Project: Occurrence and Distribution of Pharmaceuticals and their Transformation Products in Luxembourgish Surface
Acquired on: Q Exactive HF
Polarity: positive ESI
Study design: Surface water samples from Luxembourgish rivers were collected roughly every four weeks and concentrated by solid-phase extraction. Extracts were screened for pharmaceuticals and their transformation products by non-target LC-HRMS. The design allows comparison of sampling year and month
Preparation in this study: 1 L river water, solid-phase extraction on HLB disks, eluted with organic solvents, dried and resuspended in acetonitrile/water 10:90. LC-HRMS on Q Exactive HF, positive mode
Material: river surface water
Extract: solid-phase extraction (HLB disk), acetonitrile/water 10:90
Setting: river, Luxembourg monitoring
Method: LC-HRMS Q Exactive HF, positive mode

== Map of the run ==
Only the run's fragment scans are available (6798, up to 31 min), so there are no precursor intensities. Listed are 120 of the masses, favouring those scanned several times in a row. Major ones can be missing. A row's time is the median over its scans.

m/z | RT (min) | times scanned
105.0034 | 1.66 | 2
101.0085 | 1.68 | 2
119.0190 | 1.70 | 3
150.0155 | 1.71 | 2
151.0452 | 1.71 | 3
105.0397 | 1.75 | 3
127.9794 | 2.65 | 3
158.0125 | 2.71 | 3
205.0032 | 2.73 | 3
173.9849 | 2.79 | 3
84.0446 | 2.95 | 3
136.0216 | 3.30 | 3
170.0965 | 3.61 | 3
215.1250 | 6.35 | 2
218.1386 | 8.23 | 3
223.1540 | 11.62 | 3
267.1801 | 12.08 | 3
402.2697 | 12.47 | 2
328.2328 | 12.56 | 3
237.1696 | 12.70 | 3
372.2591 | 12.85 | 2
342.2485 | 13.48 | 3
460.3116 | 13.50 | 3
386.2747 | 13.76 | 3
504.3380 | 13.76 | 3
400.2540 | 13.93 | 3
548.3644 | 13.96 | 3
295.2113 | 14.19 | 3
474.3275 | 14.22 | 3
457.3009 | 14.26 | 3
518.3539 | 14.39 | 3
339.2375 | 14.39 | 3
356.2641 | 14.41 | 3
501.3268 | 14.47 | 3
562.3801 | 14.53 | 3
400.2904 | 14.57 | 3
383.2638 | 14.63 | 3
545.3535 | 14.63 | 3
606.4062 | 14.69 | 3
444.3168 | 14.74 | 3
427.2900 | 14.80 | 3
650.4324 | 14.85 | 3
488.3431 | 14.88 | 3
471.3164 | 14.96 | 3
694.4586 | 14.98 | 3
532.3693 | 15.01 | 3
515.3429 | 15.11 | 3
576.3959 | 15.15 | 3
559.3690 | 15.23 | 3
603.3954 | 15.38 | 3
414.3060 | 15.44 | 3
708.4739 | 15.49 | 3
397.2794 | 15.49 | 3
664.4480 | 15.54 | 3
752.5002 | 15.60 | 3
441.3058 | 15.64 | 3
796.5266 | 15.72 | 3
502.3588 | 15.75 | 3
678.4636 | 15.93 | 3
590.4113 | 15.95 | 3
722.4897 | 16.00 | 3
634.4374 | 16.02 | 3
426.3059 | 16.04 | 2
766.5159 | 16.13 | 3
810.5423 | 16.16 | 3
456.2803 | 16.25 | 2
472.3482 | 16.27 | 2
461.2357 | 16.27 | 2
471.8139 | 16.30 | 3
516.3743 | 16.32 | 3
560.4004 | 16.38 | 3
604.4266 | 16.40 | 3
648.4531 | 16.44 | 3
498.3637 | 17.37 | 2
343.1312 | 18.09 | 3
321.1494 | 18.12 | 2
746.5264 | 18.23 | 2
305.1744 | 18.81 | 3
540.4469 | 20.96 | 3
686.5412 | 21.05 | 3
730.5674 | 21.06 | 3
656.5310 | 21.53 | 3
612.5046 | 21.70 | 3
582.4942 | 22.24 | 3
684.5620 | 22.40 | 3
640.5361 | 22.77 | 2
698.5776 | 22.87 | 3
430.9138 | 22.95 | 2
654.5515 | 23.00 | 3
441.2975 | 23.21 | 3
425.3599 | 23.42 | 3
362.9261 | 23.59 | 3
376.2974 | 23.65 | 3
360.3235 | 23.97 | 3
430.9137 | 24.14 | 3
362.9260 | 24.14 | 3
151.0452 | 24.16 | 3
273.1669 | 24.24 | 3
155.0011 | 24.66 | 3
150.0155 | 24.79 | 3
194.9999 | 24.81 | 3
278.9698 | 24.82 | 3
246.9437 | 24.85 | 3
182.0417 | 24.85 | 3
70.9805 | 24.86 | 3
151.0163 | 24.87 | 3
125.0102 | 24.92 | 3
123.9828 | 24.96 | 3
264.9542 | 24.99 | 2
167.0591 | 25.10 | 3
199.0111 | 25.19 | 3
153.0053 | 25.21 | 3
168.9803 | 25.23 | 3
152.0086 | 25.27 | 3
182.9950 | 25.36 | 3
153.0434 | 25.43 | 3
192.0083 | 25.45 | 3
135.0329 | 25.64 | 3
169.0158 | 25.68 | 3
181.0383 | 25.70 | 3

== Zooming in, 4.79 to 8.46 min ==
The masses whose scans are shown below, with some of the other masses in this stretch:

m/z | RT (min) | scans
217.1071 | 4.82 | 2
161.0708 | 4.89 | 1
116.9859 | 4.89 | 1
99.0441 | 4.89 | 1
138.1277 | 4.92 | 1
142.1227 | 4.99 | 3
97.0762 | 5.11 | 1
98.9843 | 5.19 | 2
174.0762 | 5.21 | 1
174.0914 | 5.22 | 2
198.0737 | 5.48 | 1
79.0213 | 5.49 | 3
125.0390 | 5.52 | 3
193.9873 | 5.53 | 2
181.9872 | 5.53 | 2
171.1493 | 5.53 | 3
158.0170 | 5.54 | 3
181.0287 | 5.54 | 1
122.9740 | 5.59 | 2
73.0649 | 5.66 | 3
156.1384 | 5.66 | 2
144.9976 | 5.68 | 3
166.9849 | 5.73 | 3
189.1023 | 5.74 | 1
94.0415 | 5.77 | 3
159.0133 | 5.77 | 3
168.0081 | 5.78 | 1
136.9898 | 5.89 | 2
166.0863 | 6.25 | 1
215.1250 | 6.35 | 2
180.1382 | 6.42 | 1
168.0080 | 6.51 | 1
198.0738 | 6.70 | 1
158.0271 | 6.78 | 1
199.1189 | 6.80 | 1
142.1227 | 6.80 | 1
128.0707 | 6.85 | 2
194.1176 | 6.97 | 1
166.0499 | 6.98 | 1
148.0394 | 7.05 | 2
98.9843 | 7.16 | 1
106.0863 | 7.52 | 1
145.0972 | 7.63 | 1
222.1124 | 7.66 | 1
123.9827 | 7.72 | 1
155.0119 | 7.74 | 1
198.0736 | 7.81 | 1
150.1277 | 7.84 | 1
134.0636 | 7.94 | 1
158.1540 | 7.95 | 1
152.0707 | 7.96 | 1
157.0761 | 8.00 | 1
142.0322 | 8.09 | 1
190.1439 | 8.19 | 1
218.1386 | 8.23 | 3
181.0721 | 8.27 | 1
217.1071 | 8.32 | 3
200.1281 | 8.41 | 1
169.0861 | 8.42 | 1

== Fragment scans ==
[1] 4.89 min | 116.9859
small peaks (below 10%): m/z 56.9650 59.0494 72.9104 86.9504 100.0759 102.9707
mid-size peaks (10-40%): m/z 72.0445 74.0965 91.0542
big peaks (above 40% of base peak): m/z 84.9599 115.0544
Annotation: Probably not a sample metabolite as such: calcium adduct ion, CaC2H5O3+.

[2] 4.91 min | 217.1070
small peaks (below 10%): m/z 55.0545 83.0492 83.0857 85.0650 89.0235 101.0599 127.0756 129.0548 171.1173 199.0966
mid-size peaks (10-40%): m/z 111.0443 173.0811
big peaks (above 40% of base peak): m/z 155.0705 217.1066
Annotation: Composition C10H17O5+; not identified further.
Assigned peaks: 217.1066 C10H17O5+ precursor; 199.0966 C10H15O4+ (H2O lost); 173.0811 C8H13O4+ (C2H4O lost); 155.0705 C8H11O3+ (C2H6O2 lost); 129.0548 C6H9O3+ (C4H8O2 lost); 127.0756 C7H11O2+ (C3H6O3 lost); 111.0443 C6H7O2+; 85.0650 C5H9O+; 83.0857 C6H11+; 83.0492 C5H7O+; 55.0545 C4H7+

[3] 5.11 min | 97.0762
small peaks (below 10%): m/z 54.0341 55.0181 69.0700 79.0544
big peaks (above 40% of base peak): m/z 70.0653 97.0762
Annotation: Ion C5H9N2+, likely [M+H]+ of C5H8N2; structure open.
Candidates for C5H8N2 [M+H]+, with the chance of each: 30% pyrrolidine-2-carbonitrile, N#CC1CCCN1; 70% not listed
Assigned peaks: 97.0762 C5H9N2+ precursor; 70.0653 C4H8N+ (HCN lost); 54.0341 C3H4N+ (C2H5N lost)

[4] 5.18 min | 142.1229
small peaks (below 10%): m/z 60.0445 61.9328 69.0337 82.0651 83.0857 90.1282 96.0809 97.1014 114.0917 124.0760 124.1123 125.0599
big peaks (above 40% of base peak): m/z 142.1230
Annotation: Ion C8H16NO+, likely [M+H]+ of C8H15NO; structure open.
Assigned peaks: 142.1230 C8H16NO+ precursor; 124.1123 C8H14N+ (H2O lost); 114.0917 C6H12NO+ (C2H4 lost); 97.1014 C7H13+ (CH3NO lost); 96.0809 C6H10N+ (C2H6O lost); 83.0857 C6H11+ (C2H5NO lost); 82.0651 C5H8N+ (C3H8O lost); 69.0337 C4H5O+ (C4H11N lost); 60.0445 C2H6NO+ (C6H10 lost)

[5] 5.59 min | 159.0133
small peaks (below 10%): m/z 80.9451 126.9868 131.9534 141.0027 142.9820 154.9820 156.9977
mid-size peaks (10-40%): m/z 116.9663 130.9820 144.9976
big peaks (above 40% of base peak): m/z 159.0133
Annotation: Reads as inorganic or metal-containing ion. A better scan would help confirm this.

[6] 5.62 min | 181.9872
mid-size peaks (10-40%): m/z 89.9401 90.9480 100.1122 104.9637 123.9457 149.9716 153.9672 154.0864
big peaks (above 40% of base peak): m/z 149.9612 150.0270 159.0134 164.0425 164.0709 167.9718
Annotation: Reads as inorganic or metal-containing ion.

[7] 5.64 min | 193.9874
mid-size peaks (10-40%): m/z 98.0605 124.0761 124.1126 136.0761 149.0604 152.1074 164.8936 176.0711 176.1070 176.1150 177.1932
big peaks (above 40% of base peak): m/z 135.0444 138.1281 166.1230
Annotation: No annotation.

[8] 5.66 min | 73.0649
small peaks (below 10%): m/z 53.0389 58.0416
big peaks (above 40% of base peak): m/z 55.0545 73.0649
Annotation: Ion C4H9O+, likely [M+H]+ of C4H8O; structure open. Likely class: Organooxygen compounds.
Candidates for C4H8O [M+H]+, with the chance of each: 47% Butanone, CCC(C)=O; 11% 2-methylpropanal, CC(C)C=O; 42% not listed
Assigned peaks: 73.0649 C4H9O+ precursor; 55.0545 C4H7+ (H2O lost)

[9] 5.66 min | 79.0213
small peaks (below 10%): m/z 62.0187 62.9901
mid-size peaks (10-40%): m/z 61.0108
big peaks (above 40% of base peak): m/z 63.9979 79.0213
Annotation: C2H6OS, seen as [M+H]+; assigned to Dimethyl sulfoxide, C[S+](C)[O-].
Candidates for C2H6OS [M+H]+, with the chance of each: 90% Dimethyl sulfoxide, C[S+](C)[O-]; 10% not listed
Assigned peaks: 79.0213 C2H7OS+ precursor; 61.0108 C2H5S+ (H2O lost)

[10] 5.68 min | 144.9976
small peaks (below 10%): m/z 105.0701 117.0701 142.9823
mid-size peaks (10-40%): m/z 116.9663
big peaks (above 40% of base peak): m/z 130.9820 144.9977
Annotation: Reads as inorganic or metal-containing ion.

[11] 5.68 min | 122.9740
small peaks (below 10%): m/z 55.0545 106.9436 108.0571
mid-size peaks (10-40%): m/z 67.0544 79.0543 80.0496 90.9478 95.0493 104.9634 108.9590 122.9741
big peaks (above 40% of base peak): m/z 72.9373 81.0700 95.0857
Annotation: Losses from the precursor: H2O to 104.9634, CH4O to 90.9478.

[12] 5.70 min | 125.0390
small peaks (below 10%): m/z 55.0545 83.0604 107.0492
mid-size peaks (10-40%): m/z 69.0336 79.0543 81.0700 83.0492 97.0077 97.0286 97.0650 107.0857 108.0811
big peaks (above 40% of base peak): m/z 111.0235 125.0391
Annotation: Losses from the precursor: C2H4 to 97.0077.

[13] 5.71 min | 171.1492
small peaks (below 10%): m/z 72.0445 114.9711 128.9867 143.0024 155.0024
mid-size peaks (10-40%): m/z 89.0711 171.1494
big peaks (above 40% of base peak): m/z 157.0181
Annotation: Tentative composition C9H19N2O+. Much of the strong signal is not assigned to this ion.

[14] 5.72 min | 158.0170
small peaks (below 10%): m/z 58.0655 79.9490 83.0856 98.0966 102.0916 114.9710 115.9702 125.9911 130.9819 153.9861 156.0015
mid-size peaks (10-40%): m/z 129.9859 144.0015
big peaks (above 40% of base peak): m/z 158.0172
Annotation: Reads as metal adduct ion.

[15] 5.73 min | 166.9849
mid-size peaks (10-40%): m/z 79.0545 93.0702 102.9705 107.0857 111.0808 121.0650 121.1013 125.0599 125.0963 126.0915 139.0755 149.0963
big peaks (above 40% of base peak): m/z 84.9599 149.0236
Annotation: No confident match or formula.

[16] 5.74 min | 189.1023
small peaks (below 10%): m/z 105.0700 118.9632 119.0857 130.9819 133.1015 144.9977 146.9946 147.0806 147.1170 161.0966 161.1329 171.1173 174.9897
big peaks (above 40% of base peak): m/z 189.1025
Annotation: Tentative composition C11H13N2O+. This spectrum alone may not be enough to confirm it.

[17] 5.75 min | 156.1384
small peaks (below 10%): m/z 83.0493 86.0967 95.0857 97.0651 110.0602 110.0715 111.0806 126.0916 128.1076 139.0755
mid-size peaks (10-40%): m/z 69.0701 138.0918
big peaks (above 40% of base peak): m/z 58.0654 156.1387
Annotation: Ion C9H18NO+, likely [M+H]+ of C9H17NO; structure open.
Candidates for C9H17NO [M+H]+, with the chance of each: 34% Triacetonamine, CC1(C)CC(=O)CC(C)(C)N1; 66% not listed
Assigned peaks: 156.1387 C9H18NO+ precursor; 128.1076 C7H14NO+ (C2H4 lost); 126.0916 C7H12NO+ (C2H6 lost); 111.0806 C7H11O+ (C2H7N lost); 97.0651 C6H9O+ (C3H9N lost); 95.0857 C7H11+ (C2H7NO lost); 86.0967 C5H12N+ (C4H6O lost); 83.0493 C5H7O+ (C4H11N lost); 69.0701 C5H9+ (C4H9NO lost); 58.0654 C3H8N+ (C6H10O lost)

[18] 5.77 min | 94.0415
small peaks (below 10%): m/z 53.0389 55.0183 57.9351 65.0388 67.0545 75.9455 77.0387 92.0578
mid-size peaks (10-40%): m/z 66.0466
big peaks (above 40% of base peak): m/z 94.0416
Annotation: Losses from the precursor: CO to 66.0466. By mass alone: 77.0387 C6H5+, 65.0388 C5H5+, 55.0183 C3H3O+, 53.0389 C4H5+.

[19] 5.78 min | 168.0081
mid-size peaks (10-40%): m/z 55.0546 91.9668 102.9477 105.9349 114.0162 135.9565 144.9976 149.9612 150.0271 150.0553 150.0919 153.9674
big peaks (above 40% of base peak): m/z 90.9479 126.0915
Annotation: Probably not a sample metabolite as such: iron adduct ion, FeC3H12O4+.

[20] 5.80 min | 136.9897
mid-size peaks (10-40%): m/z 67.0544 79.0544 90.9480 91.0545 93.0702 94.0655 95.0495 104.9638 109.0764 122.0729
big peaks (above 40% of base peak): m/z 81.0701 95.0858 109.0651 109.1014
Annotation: Losses from the precursor: CH4O to 104.9638, C2H6O to 90.9480.

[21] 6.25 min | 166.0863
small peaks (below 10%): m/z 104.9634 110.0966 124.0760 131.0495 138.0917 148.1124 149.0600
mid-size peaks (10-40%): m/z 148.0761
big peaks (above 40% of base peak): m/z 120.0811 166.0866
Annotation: Composition C9H12NO2+; not identified further. Likely class: Carboxylic acids and derivatives.
Assigned peaks: 166.0866 C9H12NO2+ precursor; 149.0600 C9H9O2+ (NH3 lost); 148.0761 C9H10NO+ (H2O lost); 138.0917 C8H12NO+ (CO lost); 131.0495 C9H7O+ (H2O + NH3 lost); 120.0811 C8H10N+ (CH2O2 lost)

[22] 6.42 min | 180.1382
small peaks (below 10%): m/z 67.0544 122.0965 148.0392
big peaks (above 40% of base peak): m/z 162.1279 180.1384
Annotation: Composition C11H18NO+; not identified further.
Assigned peaks: 180.1384 C11H18NO+ precursor; 162.1279 C11H16N+ (H2O lost); 67.0544 C5H7+

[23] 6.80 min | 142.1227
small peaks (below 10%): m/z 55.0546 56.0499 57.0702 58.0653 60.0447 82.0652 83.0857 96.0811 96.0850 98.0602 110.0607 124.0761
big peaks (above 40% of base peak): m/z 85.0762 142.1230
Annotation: Composition C8H16NO+; not identified further.

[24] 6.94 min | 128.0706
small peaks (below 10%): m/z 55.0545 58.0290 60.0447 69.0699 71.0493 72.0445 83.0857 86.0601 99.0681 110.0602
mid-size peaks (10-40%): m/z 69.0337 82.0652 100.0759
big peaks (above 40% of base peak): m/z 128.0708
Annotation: Ion C6H10NO2+, likely [M+H]+ of C6H9NO2; structure open.
Assigned peaks: 128.0708 C6H10NO2+ precursor; 110.0602 C6H8NO+ (H2O lost); 100.0759 C5H10NO+ (CO lost); 86.0601 C4H8NO+ (C2H2O lost); 82.0652 C5H8N+ (CH2O2 lost); 72.0445 C3H6NO+ (C3H4O lost); 71.0493 C4H7O+ (C2H3NO lost); 69.0699 C5H9+ (CHNO2 lost); 69.0337 C4H5O+ (C2H5NO lost); 60.0447 C2H6NO+ (C4H4O lost); 58.0290 C2H4NO+ (C4H6O lost); 55.0545 C4H7+ (C2H3NO2 lost)

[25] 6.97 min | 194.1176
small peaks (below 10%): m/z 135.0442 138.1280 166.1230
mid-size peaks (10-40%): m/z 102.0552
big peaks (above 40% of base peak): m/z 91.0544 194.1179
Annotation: Composition C11H16NO2+; not identified further.
Assigned peaks: 194.1179 C11H16NO2+ precursor; 166.1230 C10H16NO+ (CO lost); 138.1280 C9H16N+ (C2O2 lost); 102.0552 C4H8NO2+ (C7H8 lost); 91.0544 C7H7+

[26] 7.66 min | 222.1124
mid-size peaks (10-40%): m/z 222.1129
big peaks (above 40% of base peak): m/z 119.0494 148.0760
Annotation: Ion C12H16NO3+, likely [M+H]+ of C12H15NO3; structure open.
Assigned peaks: 222.1129 C12H16NO3+ precursor; 148.0760 C9H10NO+ (C3H6O2 lost); 119.0494 C8H7O+

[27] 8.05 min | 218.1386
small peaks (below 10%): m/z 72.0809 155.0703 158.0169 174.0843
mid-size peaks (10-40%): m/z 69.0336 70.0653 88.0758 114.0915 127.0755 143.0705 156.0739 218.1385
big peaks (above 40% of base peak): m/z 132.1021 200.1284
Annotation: Composition C10H20NO4+; not identified further.
Assigned peaks: 218.1385 C10H20NO4+ precursor; 200.1284 C10H18NO3+ (H2O lost); 155.0703 C8H11O3+; 143.0705 C7H11O3+ (C3H9NO lost); 132.1021 C6H14NO2+ (C4H6O2 lost); 127.0755 C7H11O2+ (C3H9NO2 lost); 114.0915 C6H12NO+; 88.0758 C4H10NO+; 72.0809 C4H10N+; 70.0653 C4H8N+; 69.0336 C4H5O+

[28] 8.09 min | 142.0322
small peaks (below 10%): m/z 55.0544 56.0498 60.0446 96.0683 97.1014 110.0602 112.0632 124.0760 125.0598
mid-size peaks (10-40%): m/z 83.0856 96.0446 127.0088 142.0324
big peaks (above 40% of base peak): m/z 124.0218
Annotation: Composition C6H8NOS+; not identified further.
Assigned peaks: 142.0324 C6H8NOS+ precursor; 127.0088 C5H5NOS+•; 124.0218 C6H6NS+ (H2O lost); 96.0446 C5H6NO+ (CH2S lost); 60.0446 C2H6NO+ (C4H2S lost); 56.0498 C3H6N+ (C3H2OS lost)

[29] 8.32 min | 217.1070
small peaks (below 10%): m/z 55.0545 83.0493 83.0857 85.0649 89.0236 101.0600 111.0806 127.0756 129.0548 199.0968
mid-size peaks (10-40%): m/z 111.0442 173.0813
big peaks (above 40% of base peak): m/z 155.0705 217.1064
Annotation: Composition C10H17O5+; not identified further.
Assigned peaks: 217.1064 C10H17O5+ precursor; 199.0968 C10H15O4+ (H2O lost); 173.0813 C8H13O4+ (C2H4O lost); 155.0705 C8H11O3+ (C2H6O2 lost); 129.0548 C6H9O3+ (C4H8O2 lost); 111.0442 C6H7O2+; 101.0600 C5H9O2+; 89.0236 C3H5O3+; 85.0649 C5H9O+; 83.0857 C6H11+; 83.0493 C5H7O+; 55.0545 C4H7+

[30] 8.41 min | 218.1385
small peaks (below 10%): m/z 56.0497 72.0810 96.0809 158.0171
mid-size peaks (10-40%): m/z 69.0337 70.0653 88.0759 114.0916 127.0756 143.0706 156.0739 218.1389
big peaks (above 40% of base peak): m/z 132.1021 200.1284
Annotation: Composition C10H20NO4+; not identified further.
Assigned peaks: 218.1389 C10H20NO4+ precursor; 200.1284 C10H18NO3+ (H2O lost); 143.0706 C7H11O3+ (C3H9NO lost); 132.1021 C6H14NO2+ (C4H6O2 lost); 127.0756 C7H11O2+ (C3H9NO2 lost); 114.0916 C6H12NO+; 96.0809 C6H10N+; 88.0759 C4H10NO+; 72.0810 C4H10N+; 70.0653 C4H8N+; 69.0337 C4H5O+; 56.0497 C3H6N+

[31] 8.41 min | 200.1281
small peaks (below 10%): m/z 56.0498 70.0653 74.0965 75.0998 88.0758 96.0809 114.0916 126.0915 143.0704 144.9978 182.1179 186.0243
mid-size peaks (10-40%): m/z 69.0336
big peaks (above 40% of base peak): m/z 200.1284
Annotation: Composition C10H18NO3+; not identified further.
Assigned peaks: 200.1284 C10H18NO3+ precursor; 182.1179 C10H16NO2+ (H2O lost); 143.0704 C7H11O3+ (C3H7N lost); 126.0915 C7H12NO+ (C3H6O2 lost); 114.0916 C6H12NO+ (C4H6O2 lost); 96.0809 C6H10N+; 88.0758 C4H10NO+; 74.0965 C4H12N+; 70.0653 C4H8N+; 69.0336 C4H5O+; 56.0498 C3H6N+

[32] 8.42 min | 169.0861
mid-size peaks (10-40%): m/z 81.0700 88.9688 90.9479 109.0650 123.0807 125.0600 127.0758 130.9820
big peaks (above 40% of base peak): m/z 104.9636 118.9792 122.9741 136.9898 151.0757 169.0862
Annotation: Ion C9H13O3+, likely [M+H]+ of C9H12O3; structure open.

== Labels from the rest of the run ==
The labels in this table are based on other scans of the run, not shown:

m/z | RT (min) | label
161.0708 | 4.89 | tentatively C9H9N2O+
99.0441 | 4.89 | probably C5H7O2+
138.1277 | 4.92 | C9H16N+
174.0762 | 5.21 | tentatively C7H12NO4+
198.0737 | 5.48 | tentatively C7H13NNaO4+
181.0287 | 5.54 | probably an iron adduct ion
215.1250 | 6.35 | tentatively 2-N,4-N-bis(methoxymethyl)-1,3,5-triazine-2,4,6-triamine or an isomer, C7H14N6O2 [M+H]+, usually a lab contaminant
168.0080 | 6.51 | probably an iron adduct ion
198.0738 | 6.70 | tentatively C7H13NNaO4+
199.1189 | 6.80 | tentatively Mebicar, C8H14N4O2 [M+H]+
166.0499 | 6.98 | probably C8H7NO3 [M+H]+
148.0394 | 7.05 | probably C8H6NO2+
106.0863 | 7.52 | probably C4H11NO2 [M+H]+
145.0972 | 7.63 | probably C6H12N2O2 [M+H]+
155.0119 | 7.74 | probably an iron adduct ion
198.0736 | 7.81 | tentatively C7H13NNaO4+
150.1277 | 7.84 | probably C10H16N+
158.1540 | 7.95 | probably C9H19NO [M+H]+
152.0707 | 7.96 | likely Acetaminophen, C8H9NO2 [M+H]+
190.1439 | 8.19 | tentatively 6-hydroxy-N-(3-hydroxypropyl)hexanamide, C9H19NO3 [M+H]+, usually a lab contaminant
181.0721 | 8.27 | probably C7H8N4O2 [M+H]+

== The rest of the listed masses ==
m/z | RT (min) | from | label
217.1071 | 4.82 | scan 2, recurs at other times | C10H17O5+ (perhaps background, or a peak's tail)
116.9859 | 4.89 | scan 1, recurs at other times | probably a calcium adduct ion (perhaps background, or a peak's tail)
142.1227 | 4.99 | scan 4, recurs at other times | probably C8H15NO [M+H]+ (perhaps background, or a peak's tail)
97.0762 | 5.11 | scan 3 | probably C5H8N2 [M+H]+
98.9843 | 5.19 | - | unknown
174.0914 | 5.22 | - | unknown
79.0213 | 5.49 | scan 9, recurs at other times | Dimethyl sulfoxide, C2H6OS [M+H]+, usually a lab contaminant (perhaps background, or a peak's tail)
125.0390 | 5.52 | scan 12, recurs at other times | unknown (perhaps background, or a peak's tail)
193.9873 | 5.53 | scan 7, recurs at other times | unknown (perhaps background, or a peak's tail)
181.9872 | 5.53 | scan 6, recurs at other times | probably an inorganic or metal-containing ion (perhaps background, or a peak's tail)
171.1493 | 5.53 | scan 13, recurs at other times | tentatively C9H19N2O+ (the spectrum may be mixed) (perhaps background, or a peak's tail)
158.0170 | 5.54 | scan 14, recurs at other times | probably a metal adduct ion (perhaps background, or a peak's tail)
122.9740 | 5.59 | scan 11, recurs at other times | unknown (perhaps background, or a peak's tail)
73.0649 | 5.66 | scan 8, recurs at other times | probably C4H8O [M+H]+ (perhaps background, or a peak's tail)
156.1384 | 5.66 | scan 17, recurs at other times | probably C9H17NO [M+H]+ (perhaps background, or a peak's tail)
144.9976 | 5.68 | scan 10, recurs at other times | probably an inorganic or metal-containing ion (perhaps background, or a peak's tail)
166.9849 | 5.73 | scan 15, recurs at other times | unknown (perhaps background, or a peak's tail)
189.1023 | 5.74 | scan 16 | tentatively C11H13N2O+
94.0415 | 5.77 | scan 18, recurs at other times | unknown (perhaps background, or a peak's tail)
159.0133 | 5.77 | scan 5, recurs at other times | probably an inorganic or metal-containing ion (perhaps background, or a peak's tail)
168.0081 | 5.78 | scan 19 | probably an iron adduct ion
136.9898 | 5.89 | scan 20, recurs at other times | unknown (perhaps background, or a peak's tail)
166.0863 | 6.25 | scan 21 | C9H12NO2+
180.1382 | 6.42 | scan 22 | C11H18NO+
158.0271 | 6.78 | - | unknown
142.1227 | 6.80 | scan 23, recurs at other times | probably C8H16NO+ (perhaps background, or a peak's tail)
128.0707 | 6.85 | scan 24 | probably C6H9NO2 [M+H]+
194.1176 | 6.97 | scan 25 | C11H16NO2+
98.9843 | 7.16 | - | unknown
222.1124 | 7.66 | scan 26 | probably C12H15NO3 [M+H]+
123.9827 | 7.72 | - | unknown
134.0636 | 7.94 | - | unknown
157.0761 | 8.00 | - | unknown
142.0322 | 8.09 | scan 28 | C6H8NOS+
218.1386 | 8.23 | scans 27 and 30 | C10H20NO4+
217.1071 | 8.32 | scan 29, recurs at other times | C10H17O5+ (perhaps background, or a peak's tail)
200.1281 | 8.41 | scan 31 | C10H18NO3+
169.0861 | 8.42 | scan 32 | probably C9H12O3 [M+H]+